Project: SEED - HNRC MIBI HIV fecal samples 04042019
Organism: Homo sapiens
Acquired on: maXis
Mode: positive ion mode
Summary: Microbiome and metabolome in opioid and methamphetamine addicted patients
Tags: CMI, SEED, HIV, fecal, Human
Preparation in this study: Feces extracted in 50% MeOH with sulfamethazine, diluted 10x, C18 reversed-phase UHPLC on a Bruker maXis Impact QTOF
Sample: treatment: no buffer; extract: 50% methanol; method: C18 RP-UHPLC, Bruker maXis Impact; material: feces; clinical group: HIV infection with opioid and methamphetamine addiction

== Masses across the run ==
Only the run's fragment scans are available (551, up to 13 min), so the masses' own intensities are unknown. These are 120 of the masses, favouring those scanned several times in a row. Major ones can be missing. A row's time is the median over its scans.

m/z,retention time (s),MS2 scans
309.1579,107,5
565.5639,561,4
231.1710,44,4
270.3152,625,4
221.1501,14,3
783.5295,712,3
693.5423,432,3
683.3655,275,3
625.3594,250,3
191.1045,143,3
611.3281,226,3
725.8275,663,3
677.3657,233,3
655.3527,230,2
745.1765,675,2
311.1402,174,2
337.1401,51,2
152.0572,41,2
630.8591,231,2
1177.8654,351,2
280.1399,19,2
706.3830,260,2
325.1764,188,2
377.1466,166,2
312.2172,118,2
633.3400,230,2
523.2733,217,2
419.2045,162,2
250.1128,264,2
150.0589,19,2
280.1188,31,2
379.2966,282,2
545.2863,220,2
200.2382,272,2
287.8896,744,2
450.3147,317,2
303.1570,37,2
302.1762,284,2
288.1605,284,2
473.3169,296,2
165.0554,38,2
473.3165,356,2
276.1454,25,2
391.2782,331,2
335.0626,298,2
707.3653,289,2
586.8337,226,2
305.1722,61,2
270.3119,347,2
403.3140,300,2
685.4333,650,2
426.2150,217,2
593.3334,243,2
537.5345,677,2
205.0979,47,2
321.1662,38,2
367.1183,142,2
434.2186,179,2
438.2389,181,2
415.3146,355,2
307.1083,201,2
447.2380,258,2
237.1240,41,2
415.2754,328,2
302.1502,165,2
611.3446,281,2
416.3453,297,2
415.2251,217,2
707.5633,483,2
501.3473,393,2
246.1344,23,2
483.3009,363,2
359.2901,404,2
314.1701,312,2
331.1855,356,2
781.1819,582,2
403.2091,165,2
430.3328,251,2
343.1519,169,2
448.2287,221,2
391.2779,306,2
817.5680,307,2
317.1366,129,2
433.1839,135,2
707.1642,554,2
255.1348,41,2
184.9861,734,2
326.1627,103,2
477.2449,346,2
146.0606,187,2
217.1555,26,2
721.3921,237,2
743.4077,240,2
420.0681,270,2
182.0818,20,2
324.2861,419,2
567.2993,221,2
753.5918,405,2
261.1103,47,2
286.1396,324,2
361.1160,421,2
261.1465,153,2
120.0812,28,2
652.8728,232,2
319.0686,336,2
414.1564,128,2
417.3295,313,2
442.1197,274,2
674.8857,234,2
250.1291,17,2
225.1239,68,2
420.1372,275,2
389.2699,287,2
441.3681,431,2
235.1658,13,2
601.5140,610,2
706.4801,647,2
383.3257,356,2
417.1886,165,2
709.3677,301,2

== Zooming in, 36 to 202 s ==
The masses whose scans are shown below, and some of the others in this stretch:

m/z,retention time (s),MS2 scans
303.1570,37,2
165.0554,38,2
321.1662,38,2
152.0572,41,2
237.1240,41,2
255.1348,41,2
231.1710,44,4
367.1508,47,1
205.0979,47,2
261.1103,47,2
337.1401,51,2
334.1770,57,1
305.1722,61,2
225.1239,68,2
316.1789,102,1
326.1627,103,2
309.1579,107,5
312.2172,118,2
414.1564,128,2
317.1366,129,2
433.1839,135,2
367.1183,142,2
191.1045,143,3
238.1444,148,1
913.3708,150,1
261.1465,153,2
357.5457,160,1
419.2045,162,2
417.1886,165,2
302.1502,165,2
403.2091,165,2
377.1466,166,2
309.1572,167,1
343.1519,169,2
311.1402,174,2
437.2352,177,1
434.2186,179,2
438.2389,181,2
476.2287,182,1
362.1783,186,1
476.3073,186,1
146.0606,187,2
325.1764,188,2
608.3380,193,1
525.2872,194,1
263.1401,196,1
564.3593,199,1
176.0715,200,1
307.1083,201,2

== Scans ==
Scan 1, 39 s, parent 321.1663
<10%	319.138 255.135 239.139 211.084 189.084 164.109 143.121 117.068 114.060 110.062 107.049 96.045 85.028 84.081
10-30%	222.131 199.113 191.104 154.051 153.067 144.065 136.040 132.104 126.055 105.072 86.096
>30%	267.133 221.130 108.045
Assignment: Likely formula C13H24N2O7 ([M+H]+, ion C13H25N2O7+).
Assigned peaks:
  m/z 255.135 C12H19N2O4+
  m/z 239.139 C12H19N2O3+
  m/z 221.130 C12H17N2O2+
  m/z 191.104 C7H15N2O4+
  m/z 154.051 C7H8NO3+
  m/z 153.067 C7H9N2O2+
  m/z 136.040 C7H6NO2+
  m/z 126.055 C6H8NO2+
  m/z 108.045 C6H6NO+
  m/z 107.049 C7H7O+
  m/z 96.045 C5H6NO+
  m/z 86.096 C5H12N+
  m/z 85.028 C4H5O2+
  m/z 84.081 C5H10N+

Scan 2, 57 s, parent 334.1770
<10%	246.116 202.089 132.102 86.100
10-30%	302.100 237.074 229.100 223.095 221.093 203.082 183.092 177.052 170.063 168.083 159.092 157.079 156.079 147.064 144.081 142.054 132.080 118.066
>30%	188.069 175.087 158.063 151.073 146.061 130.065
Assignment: Likely formula C17H23N3O4 ([M+H]+, ion C17H24N3O4+). Likely class: Carboxylic acids and derivatives.
Assigned peaks:
  m/z 223.095 C10H13N3O3+•
  m/z 221.093 C11H13N2O3+
  m/z 203.082 C11H11N2O2+
  m/z 183.092 C12H11N2+
  m/z 175.087 C10H11N2O+
  m/z 159.092 C10H11N2+
  m/z 146.061 C9H8NO+
  m/z 144.081 C10H10N+
  m/z 142.054 C9H6N2+•
  m/z 132.102 C6H14NO2+
  m/z 130.065 C9H8N+
  m/z 118.066 C8H8N+
Structure candidates for C17H23N3O4 [M+H]+, most likely first:
  CC(C)CC(NNC(Cc1c[nH]c2ccccc12)C(=O)O)C(=O)O (5%)
  CCC(C)C(NNC(Cc1c[nH]c2ccccc12)C(=O)O)C(=O)O (4%)
  CC(C)C(CNO)C(=O)NC(Cc1c[nH]c2ccccc12)C(=O)O (3%)
  none of these (88%)

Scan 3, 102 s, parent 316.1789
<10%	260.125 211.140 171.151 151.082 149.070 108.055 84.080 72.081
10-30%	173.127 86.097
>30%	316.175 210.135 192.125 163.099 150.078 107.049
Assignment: Low-mass fragments fit 163.099 C8H11N4+, 150.078 C6H8N5+, 107.049 C7H7O+, 86.097 C5H12N+, 72.081 C4H10N+. Commonly read as 86.097 (leucine or isoleucine immonium), though other structures fit.

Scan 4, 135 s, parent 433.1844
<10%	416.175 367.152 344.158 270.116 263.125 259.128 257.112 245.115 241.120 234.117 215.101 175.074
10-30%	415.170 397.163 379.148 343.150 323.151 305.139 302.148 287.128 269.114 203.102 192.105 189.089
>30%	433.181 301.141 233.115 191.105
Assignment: Neutral losses: 2 H2O to 397.163, C5H8O4 to 301.141.

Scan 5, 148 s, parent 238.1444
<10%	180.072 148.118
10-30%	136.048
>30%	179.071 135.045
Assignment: Likely formula C13H20NO3 ([M]+, ion C13H20NO3+).
Assigned peaks:
  m/z 179.071 C10H11O3+ loss of C3H9N
  m/z 135.045 C8H7O2+
Structure candidates for C13H20NO3 [M]+, most likely first:
  2-(4-methoxybenzoyl)oxyethyl-trimethylazanium, COc1ccc(C(=O)OCC[N+](C)(C)C)cc1 (35%)
  2-(2-methoxybenzoyl)oxyethyl-trimethylazanium, COc1ccccc1C(=O)OCC[N+](C)(C)C (27%)
  none of these (38%)

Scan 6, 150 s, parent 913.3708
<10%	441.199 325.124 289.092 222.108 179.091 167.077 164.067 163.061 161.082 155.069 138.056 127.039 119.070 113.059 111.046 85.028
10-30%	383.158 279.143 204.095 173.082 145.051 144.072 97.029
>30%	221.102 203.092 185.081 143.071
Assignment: Low-mass fragments fit 173.082 C8H13O4+, 163.061 C6H11O5+, 161.082 C7H13O4+, 145.051 C7H5N4+, 127.039 C6H7O3+.

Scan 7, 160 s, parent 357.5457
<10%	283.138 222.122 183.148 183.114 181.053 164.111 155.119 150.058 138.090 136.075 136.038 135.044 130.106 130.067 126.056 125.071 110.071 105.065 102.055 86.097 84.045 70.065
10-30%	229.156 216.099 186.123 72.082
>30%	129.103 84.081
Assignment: Low-mass fragments fit 155.119 C8H15N2O+, 129.103 C6H13N2O+, 125.071 C6H9N2O+, 86.097 C5H12N+, 84.081 C5H10N+, 84.045 C4H6NO+, 72.082 C4H10N+, 70.065 C4H8N+. Commonly read as 84.081 (lysine or pipecolate immonium), though other structures fit.

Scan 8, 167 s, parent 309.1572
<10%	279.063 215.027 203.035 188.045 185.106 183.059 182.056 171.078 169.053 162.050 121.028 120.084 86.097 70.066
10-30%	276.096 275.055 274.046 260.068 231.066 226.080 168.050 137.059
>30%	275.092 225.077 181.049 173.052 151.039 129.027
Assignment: Low-mass fragments fit 70.066 C4H8N+.

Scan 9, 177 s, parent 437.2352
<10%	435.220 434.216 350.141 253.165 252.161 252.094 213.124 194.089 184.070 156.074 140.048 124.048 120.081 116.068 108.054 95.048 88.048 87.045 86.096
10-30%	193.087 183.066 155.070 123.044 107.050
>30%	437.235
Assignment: Low-mass fragments fit 155.070 C8H11O3+, 123.044 C7H7O2+, 120.081 C8H10N+, 107.050 C7H7O+, 87.045 C4H7O2+.

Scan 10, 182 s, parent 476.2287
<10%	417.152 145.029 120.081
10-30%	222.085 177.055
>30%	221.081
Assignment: Ion formula probably C25H34NO8+.
Assigned peaks:
  m/z 221.081 C12H13O4+
  m/z 177.055 C10H9O3+
  m/z 145.029 C9H5O2+
  m/z 120.081 C8H10N+

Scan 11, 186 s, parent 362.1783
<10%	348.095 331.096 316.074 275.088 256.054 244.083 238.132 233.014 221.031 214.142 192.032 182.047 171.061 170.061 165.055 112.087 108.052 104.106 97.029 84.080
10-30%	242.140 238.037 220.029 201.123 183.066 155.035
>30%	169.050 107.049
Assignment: Low-mass fragments fit 112.087 C5H10N3+, 107.049 C7H7O+, 97.029 C5H5O2+.

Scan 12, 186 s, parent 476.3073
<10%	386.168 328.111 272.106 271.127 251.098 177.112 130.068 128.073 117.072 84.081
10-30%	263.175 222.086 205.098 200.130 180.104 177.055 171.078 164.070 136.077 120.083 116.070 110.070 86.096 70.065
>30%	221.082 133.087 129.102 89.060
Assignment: Ion formula probably C20H46NO11+. A better scan would help confirm this.
Assigned peaks:
  m/z 221.082 C12H13O4+
  m/z 177.112 C8H17O4+
  m/z 177.055 C10H9O3+
  m/z 164.070 C9H10NO2+
  m/z 133.087 C6H13O3+
  m/z 89.060 C4H9O2+

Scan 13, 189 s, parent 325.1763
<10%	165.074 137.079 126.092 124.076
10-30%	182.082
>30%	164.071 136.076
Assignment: Ion formula probably C16H25N2O5+. This spectrum alone may not be enough to confirm it.
Assigned peaks:
  m/z 182.082 C9H12NO3+
  m/z 164.071 C9H10NO2+
  m/z 136.076 C8H10NO+
  m/z 126.092 C7H12NO+
  m/z 124.076 C7H10NO+

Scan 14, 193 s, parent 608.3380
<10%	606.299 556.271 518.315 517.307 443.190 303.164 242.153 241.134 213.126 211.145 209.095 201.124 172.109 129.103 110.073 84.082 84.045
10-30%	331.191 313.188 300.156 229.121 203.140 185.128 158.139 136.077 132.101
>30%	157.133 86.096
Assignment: Low-mass fragments fit 172.109 C7H14N3O2+, 136.077 C8H10NO+, 129.103 C6H13N2O+, 86.096 C5H12N+, 84.045 C4H6NO+. Commonly read as 136.077 (tyrosine immonium), 86.096 (leucine or isoleucine immonium), though other structures fit.

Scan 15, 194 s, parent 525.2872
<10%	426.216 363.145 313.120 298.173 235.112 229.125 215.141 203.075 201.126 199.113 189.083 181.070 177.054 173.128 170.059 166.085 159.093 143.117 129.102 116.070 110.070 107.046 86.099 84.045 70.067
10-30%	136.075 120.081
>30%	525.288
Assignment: Low-mass fragments fit 159.093 C10H11N2+, 120.081 C8H10N+. Commonly read as 159.093 (tryptophan immonium), 120.081 (phenylalanine immonium), though other structures fit.

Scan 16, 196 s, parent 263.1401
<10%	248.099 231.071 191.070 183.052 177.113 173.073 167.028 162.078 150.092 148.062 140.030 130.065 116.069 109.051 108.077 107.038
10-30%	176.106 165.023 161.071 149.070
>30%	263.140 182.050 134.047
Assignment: Low-mass fragments fit 150.092 C9H12NO+.

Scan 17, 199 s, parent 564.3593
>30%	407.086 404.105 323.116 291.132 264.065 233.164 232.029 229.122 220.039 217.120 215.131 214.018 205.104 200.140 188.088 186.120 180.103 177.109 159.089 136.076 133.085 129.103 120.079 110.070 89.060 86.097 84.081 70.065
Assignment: The ion is C24H54NO13+. A better scan would help confirm this.

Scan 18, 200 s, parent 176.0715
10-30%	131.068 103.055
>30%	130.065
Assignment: Likely Indole-3-acetic acid, O=C(O)Cc1c[nH]c2ccccc12 (C10H9NO2, [M+H]+).
Assigned peaks:
  m/z 130.065 C9H8N+ indolylmethyl (quinolinium)
  m/z 103.055 C8H7+ loss of C2H3NO2
Structure candidates for C10H9NO2 [M+H]+, most likely first:
  Indole-3-acetic acid, O=C(O)Cc1c[nH]c2ccccc12 (71%)
  none of these (29%)

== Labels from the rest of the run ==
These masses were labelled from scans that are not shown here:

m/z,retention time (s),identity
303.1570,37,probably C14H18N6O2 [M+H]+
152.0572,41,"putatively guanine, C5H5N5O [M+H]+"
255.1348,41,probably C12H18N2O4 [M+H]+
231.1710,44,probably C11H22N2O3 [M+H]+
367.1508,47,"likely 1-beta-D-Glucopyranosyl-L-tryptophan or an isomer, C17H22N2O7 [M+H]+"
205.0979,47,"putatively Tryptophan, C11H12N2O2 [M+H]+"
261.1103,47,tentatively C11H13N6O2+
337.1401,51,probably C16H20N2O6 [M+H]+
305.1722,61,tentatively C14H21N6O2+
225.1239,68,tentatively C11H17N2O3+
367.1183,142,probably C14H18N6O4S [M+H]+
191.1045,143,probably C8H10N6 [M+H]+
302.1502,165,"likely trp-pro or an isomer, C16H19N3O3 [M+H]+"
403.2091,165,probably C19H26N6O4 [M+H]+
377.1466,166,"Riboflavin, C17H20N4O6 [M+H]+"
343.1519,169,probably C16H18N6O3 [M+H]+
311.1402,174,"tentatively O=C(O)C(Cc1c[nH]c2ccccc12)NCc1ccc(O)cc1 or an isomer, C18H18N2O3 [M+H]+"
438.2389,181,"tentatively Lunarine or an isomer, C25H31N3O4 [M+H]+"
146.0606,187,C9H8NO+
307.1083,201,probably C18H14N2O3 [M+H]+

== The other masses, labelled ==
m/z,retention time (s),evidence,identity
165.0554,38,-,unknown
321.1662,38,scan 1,probably C13H24N2O7 [M+H]+
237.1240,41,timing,probably [M+H-H2O]+ of the molecule that gives 255.1348 (C12H18N2O4)
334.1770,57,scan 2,probably C17H23N3O4 [M+H]+
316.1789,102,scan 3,unknown
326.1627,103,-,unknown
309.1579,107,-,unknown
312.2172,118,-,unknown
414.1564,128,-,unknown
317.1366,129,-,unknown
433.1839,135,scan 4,unknown
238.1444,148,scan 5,probably C13H20NO3 [M]+
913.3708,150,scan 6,unknown
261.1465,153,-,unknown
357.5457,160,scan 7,unknown
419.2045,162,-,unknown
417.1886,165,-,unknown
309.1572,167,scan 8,unknown
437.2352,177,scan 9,unknown
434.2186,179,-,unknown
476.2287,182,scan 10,tentatively C25H34NO8+
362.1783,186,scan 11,unknown
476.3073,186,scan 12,tentatively C20H46NO11+
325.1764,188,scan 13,tentatively C16H25N2O5+
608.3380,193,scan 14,unknown
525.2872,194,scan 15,unknown
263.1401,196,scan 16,unknown
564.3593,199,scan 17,probably C24H54NO13+
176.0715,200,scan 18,"likely Indole-3-acetic acid, C10H9NO2 [M+H]+"

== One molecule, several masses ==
- At 41 s, 2 masses probably come from one molecule, C12H18N2O4: 255.1348 [M+H]+ and 237.1240 [M+H-H2O]+.